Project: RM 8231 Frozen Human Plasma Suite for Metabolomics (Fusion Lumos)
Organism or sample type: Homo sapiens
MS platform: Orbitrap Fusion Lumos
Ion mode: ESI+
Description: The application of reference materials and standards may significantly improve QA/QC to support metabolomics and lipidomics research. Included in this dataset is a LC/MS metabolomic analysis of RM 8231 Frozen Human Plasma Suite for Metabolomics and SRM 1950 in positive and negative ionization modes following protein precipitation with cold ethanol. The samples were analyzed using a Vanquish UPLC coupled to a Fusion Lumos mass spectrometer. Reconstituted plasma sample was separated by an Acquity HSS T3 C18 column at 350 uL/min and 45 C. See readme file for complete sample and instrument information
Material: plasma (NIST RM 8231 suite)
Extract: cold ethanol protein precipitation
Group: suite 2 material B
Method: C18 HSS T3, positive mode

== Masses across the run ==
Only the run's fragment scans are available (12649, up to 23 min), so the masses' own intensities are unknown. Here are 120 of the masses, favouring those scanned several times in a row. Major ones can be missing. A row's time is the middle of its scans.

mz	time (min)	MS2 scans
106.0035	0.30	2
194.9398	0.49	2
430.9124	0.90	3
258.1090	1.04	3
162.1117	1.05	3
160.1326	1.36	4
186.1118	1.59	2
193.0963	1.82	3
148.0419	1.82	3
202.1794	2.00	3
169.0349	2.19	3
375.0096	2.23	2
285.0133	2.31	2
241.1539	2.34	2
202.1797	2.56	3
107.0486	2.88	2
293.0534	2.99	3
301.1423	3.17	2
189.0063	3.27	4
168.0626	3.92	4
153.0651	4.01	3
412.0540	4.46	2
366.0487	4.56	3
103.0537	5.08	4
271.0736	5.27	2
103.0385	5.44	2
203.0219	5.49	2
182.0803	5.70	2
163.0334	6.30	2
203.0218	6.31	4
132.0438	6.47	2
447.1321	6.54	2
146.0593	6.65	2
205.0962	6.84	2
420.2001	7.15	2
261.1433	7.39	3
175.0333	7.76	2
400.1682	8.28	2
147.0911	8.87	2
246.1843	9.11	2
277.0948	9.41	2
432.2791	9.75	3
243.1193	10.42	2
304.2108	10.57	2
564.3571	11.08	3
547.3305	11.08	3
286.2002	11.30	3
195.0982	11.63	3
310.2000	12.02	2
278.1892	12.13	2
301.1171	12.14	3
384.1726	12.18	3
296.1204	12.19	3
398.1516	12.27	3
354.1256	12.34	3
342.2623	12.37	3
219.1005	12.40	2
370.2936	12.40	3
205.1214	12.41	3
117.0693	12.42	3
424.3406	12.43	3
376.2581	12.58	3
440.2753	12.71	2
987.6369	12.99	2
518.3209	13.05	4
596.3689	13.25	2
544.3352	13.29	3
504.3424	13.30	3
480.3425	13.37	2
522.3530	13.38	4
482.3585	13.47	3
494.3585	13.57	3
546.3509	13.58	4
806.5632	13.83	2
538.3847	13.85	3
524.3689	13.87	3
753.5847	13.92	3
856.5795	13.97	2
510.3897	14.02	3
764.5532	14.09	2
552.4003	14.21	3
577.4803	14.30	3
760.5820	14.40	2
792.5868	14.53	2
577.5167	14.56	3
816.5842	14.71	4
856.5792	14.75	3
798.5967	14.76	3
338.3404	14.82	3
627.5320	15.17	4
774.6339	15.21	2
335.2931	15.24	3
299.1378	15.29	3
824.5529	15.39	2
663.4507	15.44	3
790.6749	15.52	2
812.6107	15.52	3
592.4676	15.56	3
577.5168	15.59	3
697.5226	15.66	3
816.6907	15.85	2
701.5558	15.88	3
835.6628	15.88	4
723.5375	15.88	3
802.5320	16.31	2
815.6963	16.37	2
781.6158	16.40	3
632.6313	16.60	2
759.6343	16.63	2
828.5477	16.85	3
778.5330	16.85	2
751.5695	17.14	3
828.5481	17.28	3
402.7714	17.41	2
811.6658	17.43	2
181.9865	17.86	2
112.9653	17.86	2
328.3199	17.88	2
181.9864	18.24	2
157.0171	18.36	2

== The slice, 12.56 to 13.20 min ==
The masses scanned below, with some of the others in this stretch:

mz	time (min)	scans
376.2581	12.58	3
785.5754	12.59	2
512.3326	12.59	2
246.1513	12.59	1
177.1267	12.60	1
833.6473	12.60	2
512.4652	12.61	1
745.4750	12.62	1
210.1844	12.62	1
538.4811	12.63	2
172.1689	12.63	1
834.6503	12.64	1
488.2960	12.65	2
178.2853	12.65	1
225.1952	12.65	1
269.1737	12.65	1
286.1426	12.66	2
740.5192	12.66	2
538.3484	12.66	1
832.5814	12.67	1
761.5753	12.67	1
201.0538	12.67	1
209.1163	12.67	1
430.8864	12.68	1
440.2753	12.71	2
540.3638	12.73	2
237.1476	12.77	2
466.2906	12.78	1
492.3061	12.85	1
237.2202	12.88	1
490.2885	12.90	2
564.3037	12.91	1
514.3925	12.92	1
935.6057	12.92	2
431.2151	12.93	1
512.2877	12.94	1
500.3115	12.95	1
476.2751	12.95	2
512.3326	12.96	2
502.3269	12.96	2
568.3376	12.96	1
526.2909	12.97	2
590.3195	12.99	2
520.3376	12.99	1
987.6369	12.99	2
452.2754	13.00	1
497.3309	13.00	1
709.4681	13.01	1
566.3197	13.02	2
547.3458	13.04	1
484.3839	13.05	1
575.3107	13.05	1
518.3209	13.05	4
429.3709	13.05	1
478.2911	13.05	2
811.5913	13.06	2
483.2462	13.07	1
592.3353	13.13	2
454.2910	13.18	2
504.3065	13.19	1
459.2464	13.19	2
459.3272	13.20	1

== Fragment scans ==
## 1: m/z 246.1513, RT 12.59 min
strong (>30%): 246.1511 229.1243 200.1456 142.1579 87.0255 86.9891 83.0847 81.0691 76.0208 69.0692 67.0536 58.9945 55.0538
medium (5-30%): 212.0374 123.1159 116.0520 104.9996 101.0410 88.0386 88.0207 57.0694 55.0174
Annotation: The ion is C12H24NO2S+. Confidence 1.00.
Assigned peaks:
- 246.1511 = C12H24NO2S+ (precursor)
- 229.1243 = C12H21O2S+ (NH3 lost)
- 200.1456 = C11H22NS+ (CH2O2 lost)
- 142.1579 = C9H20N+
- 123.1159 = C9H15+
- 116.0520 = C5H10NS+
- 104.9996 = C3H5O2S+
- 101.0410 = C5H9S+
- 88.0386 = C3H6NO2+
- 88.0207 = C3H6NS+
- 87.0255 = C4H7S+
- 86.9891 = C3H3OS+
- 83.0847 = C6H11+
- 81.0691 = C6H9+
- 76.0208 = C2H6NS+
- 69.0692 = C5H9+
- 67.0536 = C5H7+
- 58.9945 = C2H3S+
- 57.0694 = C4H9+
- 55.0538 = C4H7+
- 55.0174 = C3H3O+

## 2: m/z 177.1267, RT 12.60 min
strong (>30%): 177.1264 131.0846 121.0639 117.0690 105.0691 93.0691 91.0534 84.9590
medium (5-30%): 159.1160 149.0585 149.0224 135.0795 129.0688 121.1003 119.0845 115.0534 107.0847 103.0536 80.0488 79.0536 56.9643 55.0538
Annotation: The ion is C12H17O+. Confidence 1.00.
Assigned peaks:
- 177.1264 = C12H17O+ (precursor)
- 159.1160 = C12H15+ (H2O lost)
- 135.0795 = C9H11O+ (C3H6 lost)
- 131.0846 = C10H11+ (C2H6O lost)
- 129.0688 = C10H9+
- 121.1003 = C9H13+ (C3H4O lost)
- 121.0639 = C8H9O+ (C4H8 lost)
- 119.0845 = C9H11+ (C3H6O lost)
- 117.0690 = C9H9+ (C3H8O lost)
- 115.0534 = C9H7+
- 107.0847 = C8H11+ (C4H6O lost)
- 105.0691 = C8H9+ (C4H8O lost)
- 103.0536 = C8H7+ (C4H10O lost)
- 93.0691 = C7H9+ (C5H8O lost)
- 91.0534 = C7H7+ (C5H10O lost)
- 79.0536 = C6H7+ (C6H10O lost)
- 55.0538 = C4H7+

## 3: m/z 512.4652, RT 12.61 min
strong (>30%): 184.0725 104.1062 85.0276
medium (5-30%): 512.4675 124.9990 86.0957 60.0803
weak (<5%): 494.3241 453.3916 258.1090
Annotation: Fragments are those of a acylcarnitine. Mass fits CAR 24:0, C31H61NO4, as [M+H]+. The spectrum gives chain length, not branching or attachment site.
Assigned peaks:
- 512.4675 = C31H62NO4+ (precursor)
- 104.1062 = C5H14NO+
- 86.0957 = C5H12N+
- 85.0276 = C4H5O2+
- 60.0803 = C3H10N+

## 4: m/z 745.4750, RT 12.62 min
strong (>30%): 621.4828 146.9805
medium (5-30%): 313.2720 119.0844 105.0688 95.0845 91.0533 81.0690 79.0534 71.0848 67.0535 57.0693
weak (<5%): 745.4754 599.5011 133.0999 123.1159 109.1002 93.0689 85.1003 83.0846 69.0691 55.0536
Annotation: The ion is C41H71NaO8P+. Another ion of the same compound would help confirm this. Confidence 0.97.
Assigned peaks:
- 745.4754 = C41H71NaO8P+ (precursor)
- 313.2720 = C19H37O3+
- 146.9805 = C2H5NaO4P+
- 119.0844 = C9H11+
- 105.0688 = C8H9+
- 95.0845 = C7H11+
- 91.0533 = C7H7+
- 85.1003 = C6H13+
- 81.0690 = C6H9+
- 79.0534 = C6H7+
- 71.0848 = C5H11+
- 67.0535 = C5H7+
- 57.0693 = C4H9+

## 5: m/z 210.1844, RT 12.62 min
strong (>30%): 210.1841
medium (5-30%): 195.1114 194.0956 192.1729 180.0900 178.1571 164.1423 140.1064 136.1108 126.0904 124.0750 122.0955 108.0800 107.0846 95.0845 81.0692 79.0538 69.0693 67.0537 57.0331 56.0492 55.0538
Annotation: The ion is C13H24NO+. Confidence 0.98.
Assigned peaks:
- 210.1841 = C13H24NO+ (precursor)
- 192.1729 = C13H22N+ (H2O lost)
- 178.1571 = C12H20N+ (CH4O lost)
- 164.1423 = C11H18N+ (C2H6O lost)
- 140.1064 = C8H14NO+ (C5H10 lost)
- 136.1108 = C9H14N+ (C4H10O lost)
- 126.0904 = C7H12NO+ (C6H12 lost)
- 124.0750 = C7H10NO+ (C6H14 lost)
- 122.0955 = C8H12N+ (C5H12O lost)
- 108.0800 = C7H10N+
- 107.0846 = C8H11+
- 95.0845 = C7H11+
- 81.0692 = C6H9+
- 79.0538 = C6H7+
- 69.0693 = C5H9+
- 67.0537 = C5H7+
- 57.0331 = C3H5O+
- 56.0492 = C3H6N+
- 55.0538 = C4H7+

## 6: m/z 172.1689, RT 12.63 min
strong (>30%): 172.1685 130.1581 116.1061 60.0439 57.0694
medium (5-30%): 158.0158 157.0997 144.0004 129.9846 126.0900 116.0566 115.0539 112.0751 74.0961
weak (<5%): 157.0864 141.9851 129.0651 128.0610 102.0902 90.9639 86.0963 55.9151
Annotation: Ion C10H22NO+, likely [M+H]+ of C10H21NO; structure open. Confidence 0.99.
Possible structures for C10H21NO [M+H]+ (probability):
- N,N-Dibutylacetamide, CCCCN(CCCC)C(C)=O (0.27)
- CCC(C)CCCCNC(C)=O (in silico) (0.03)
- something else (0.70)
Assigned peaks:
- 172.1685 = C10H22NO+ (precursor)
- 130.1581 = C8H20N+ (C2H2O lost)
- 116.1061 = C6H14NO+ (C4H8 lost)
- 102.0902 = C5H12NO+ (C5H10 lost)
- 86.0963 = C5H12N+ (C5H10O lost)
- 74.0961 = C4H12N+ (C6H10O lost)
- 60.0439 = C2H6NO+
- 57.0694 = C4H9+

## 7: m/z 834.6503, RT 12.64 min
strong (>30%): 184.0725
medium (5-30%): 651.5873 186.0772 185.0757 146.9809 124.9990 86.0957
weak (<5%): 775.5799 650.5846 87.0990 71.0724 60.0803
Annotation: The ion is C47H91N2NaO6P+. Confidence 0.95. Class: Sphingolipids. What was isolated is the M+1 isotope of that ion.

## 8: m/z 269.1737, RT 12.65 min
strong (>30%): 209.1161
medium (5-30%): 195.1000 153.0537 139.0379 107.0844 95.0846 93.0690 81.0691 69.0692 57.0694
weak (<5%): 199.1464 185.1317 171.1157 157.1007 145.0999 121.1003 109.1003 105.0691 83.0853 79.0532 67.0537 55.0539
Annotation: Ion C15H25O4+, likely [M+H]+ of C15H24O4; structure open. Confidence 0.91.
Assigned peaks:
- 209.1161 = C12H17O3+ (C3H8O lost)
- 195.1000 = C11H15O3+ (C4H10O lost)
- 157.1007 = C12H13+
- 153.0537 = C8H9O3+
- 145.0999 = C11H13+
- 139.0379 = C7H7O3+
- 109.1003 = C8H13+
- 107.0844 = C8H11+
- 95.0846 = C7H11+
- 93.0690 = C7H9+
- 81.0691 = C6H9+
- 69.0692 = C5H9+
- 67.0537 = C5H7+
- 57.0694 = C4H9+

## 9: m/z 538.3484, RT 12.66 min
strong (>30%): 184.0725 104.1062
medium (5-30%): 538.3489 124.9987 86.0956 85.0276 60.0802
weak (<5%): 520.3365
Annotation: Lipid LPC 18:1;O (C26H52NO8P, [M+H]+); chains and positions are not fixed. Confidence 0.91.
Assigned peaks:
- 538.3489 = C26H53NO8P+ (precursor)
- 184.0725 = C5H15NO4P+
- 124.9987 = C2H6O4P+
- 104.1062 = C5H14NO+
- 86.0956 = C5H12N+
- 85.0276 = C4H5O2+
- 60.0802 = C3H10N+

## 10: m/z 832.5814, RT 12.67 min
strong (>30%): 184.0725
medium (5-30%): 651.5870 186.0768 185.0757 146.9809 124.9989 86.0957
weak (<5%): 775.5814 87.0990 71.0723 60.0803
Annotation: Probably PC 40:7, C48H82NO8P, as [M+H]+. Confidence 0.90.
Assigned peaks:
- 651.5870 = C41H79O5+
- 184.0725 = C5H15NO4P+
- 124.9989 = C2H6O4P+
- 86.0957 = C5H12N+

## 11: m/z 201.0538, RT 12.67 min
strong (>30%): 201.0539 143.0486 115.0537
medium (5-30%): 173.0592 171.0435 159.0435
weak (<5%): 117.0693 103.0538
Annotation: The ion is C12H9O3+. Confidence 1.00.
Assigned peaks:
- 201.0539 = C12H9O3+ (precursor)
- 173.0592 = C11H9O2+ (CO lost)
- 171.0435 = C11H7O2+ (CH2O lost)
- 159.0435 = C10H7O2+ (C2H2O lost)
- 143.0486 = C10H7O+ (C2H2O2 lost)
- 115.0537 = C9H7+ (C3H2O3 lost)

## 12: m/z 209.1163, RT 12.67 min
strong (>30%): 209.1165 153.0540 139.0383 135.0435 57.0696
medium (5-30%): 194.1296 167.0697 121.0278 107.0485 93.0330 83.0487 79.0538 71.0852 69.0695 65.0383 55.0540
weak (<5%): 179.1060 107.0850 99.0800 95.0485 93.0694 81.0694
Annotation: The ion is C12H17O3+. Confidence 0.99.
Assigned peaks:
- 209.1165 = C12H17O3+ (precursor)
- 167.0697 = C9H11O3+ (C3H6 lost)
- 153.0540 = C8H9O3+ (C4H8 lost)
- 139.0383 = C7H7O3+ (C5H10 lost)
- 135.0435 = C8H7O2+ (C4H10O lost)
- 121.0278 = C7H5O2+ (C5H12O lost)
- 107.0485 = C7H7O+
- 93.0694 = C7H9+
- 93.0330 = C6H5O+
- 83.0487 = C5H7O+
- 81.0694 = C6H9+
- 79.0538 = C6H7+
- 71.0852 = C5H11+
- 69.0695 = C5H9+
- 65.0383 = C5H5+
- 57.0696 = C4H9+
- 55.0540 = C4H7+

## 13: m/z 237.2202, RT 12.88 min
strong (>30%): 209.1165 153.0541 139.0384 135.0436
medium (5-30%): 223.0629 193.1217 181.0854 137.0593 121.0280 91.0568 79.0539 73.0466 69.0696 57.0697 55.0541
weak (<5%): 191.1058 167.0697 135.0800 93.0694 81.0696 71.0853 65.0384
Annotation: Tentative composition C16H29O+. This spectrum alone may not be enough to confirm it. Much of the strong signal is not assigned to this ion.

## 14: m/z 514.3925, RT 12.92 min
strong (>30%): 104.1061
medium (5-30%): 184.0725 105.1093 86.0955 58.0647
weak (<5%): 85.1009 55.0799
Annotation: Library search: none. No formula scored well. Low-mass fragments fit 104.1061 C5H14NO+, 86.0955 C5H12N+, 58.0647 C3H8N+. Possible markers: 104.1061 (choline).

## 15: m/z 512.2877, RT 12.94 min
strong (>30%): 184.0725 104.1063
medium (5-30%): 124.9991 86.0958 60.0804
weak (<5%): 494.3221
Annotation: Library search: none. Ranked ion formulas (unconfirmed): C23H48NO7P2+ 0.41. Low-mass fragments fit 104.1063 C5H14NO+, 86.0958 C5H12N+, 60.0804 C3H10N+. Possible markers: 104.1063 (choline).

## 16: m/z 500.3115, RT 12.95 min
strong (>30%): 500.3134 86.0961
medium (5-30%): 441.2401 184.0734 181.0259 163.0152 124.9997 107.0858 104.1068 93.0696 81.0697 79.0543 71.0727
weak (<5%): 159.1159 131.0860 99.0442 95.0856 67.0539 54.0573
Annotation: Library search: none. No formula scored well. Low-mass fragments fit 93.0696 C7H9+, 86.0961 C5H12N+, 81.0697 C6H9+.

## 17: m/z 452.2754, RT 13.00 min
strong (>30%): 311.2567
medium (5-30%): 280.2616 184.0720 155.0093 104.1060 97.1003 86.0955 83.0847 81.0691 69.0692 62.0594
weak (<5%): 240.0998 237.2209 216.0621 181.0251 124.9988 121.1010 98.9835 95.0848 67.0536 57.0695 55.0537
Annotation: The ion is C21H43NO7P+. Confidence 1.00.
Assigned peaks:
- 311.2567 = C19H35O3+
- 280.2616 = C18H34NO+
- 184.0720 = C5H15NO4P+
- 155.0093 = C3H8O5P+
- 124.9988 = C2H6O4P+
- 104.1060 = C5H14NO+
- 97.1003 = C7H13+
- 95.0848 = C7H11+
- 86.0955 = C5H12N+
- 83.0847 = C6H11+
- 81.0691 = C6H9+
- 69.0692 = C5H9+
- 62.0594 = C2H8NO+

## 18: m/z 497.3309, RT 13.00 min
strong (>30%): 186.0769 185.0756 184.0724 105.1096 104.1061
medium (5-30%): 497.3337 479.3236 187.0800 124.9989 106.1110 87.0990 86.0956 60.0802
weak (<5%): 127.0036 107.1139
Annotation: Precursor ion composition C23H50N2O7P+; no structure assigned.
Assigned peaks:
- 497.3337 = C23H50N2O7P+ (precursor)
- 186.0769 = C11H10N2O+•
- 184.0724 = C5H15NO4P+
- 124.9989 = C2H6O4P+
- 104.1061 = C5H14NO+
- 86.0956 = C5H12N+
- 60.0802 = C3H10N+

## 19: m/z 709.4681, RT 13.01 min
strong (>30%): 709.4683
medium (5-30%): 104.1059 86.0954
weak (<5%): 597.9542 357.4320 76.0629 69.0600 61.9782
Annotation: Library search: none. No formula scored well. Low-mass fragments fit 104.1059 C5H14NO+, 86.0954 C5H12N+. Possible markers: 104.1059 (choline), 86.0954 (leucine or isoleucine immonium).

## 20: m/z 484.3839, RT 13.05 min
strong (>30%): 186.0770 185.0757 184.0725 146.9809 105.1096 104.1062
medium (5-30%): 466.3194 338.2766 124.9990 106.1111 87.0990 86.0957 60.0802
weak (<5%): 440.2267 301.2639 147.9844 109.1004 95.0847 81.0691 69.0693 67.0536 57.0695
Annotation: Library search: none. No formula scored well. Low-mass fragments fit 104.1062 C5H14NO+, 86.0957 C5H12N+, 60.0802 C3H10N+. Possible markers: 104.1062 (choline).

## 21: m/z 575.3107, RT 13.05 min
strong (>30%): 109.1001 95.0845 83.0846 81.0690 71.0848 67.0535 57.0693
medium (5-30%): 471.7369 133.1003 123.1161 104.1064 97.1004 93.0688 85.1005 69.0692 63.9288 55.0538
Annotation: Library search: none. No formula scored well. Low-mass fragments fit 133.1003 C10H13+, 123.1161 C9H15+, 109.1001 C8H13+, 104.1064 C5H14NO+, 97.1004 C7H13+, 95.0845 C7H11+, 93.0688 C7H9+, 85.1005 C6H13+, 83.0846 C6H11+, 81.0690 C6H9+, 71.0848 C5H11+, 69.0692 C5H9+, 67.0535 C5H7+, 57.0693 C4H9+, 55.0538 C4H7+. Possible markers: 104.1064 (choline).

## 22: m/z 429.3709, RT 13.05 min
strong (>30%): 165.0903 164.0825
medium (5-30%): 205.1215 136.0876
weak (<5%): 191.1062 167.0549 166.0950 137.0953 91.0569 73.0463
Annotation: Ion C29H49O2+, likely [M+H]+ of C29H48O2; structure open. Confidence 0.71. Class: Prenol lipids. This scan alone may not settle the call.
Possible structures for C29H48O2 [M+H]+ (probability):
- Cc1c(C)c2c(c(C)c1O)C=CC(C)(CCCC(C)CCCC(C)CCCC(C)C)O2 (0.10)
- something else (0.90)
Assigned peaks:
- 205.1215 = C13H17O2+
- 165.0903 = C10H13O2+
- 164.0825 = C10H12O2+•

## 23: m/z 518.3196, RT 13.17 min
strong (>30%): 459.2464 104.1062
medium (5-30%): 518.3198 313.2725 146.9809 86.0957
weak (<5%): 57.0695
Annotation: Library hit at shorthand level: LPC 16:0 | C24H50NO7P | [M+Na]+.
Assigned peaks:
- 518.3198 = C24H50NNaO7P+ (precursor)
- 146.9809 = C2H5NaO4P+
- 104.1062 = C5H14NO+
- 86.0957 = C5H12N+

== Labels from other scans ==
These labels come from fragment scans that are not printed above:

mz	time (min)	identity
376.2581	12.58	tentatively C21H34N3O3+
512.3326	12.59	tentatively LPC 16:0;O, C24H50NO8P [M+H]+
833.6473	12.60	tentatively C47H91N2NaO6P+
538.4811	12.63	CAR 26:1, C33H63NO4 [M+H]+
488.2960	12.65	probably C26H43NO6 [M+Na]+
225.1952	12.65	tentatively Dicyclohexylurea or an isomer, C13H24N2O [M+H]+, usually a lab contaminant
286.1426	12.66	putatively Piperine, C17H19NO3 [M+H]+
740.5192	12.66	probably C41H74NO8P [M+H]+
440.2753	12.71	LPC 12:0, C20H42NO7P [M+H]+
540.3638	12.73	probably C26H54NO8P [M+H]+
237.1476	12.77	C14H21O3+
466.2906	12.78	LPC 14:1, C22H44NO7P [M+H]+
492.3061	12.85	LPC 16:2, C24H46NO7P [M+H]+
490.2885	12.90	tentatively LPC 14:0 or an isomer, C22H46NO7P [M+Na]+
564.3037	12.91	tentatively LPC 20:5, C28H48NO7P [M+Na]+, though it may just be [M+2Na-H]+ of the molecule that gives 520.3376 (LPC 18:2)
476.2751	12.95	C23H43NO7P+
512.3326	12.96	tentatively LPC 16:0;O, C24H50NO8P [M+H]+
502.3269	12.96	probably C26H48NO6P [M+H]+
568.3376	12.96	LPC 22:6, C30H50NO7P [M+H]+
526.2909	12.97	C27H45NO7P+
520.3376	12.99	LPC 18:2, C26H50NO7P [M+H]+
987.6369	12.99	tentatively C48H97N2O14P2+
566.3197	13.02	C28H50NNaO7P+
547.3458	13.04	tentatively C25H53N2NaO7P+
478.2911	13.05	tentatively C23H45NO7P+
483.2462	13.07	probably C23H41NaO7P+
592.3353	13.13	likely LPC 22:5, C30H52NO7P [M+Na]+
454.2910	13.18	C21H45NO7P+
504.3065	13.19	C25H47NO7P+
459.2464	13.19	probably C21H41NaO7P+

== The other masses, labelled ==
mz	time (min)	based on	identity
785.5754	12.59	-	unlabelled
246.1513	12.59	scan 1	C12H24NO2S+
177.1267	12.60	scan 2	C12H17O+
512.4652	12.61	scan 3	CAR 24:0, C31H61NO4 [M+H]+
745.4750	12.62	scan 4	probably C41H71NaO8P+
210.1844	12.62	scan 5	C13H24NO+
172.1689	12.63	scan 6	probably C10H21NO [M+H]+
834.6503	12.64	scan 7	perhaps an isotope peak of C47H91N2NaO6P+
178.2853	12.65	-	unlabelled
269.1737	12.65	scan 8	probably C15H24O4 [M+H]+
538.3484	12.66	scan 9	LPC 18:1;O, C26H52NO8P [M+H]+
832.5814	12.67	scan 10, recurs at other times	likely PC 40:7, C48H82NO8P [M+H]+ (perhaps background, or a peak's tail)
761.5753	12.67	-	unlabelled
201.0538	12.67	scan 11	C12H9O3+
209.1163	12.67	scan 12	C12H17O3+
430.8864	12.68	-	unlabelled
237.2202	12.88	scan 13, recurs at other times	tentatively C16H29O+ (the spectrum may be mixed) (perhaps background, or a peak's tail)
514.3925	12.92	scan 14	unlabelled
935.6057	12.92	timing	probably [2M+H]+ of the molecule that gives 490.2885 (tentatively LPC 14:0 or an isomer)
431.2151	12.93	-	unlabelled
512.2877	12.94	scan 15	unlabelled
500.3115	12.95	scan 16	unlabelled
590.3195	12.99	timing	probably [M+Na]+ of the molecule that gives 568.3376 (LPC 22:6)
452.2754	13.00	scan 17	C21H43NO7P+
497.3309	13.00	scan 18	C23H50N2O7P+
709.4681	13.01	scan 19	unlabelled
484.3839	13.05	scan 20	unlabelled
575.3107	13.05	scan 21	unlabelled
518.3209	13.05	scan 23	putatively LPC 16:0, C24H50NO7P [M+Na]+
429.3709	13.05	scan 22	probably C29H48O2 [M+H]+
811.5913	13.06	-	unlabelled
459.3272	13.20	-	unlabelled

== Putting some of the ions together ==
- At 12.90 min, 2 masses probably come from one molecule, tentatively LPC 14:0 or an isomer (C22H46NO7P): 490.2885 [M+Na]+ and 935.6057 [2M+H]+.
- At 12.96 min, 2 masses probably come from one molecule, LPC 22:6 (C30H50NO7P): 568.3376 [M+H]+ and 590.3195 [M+Na]+.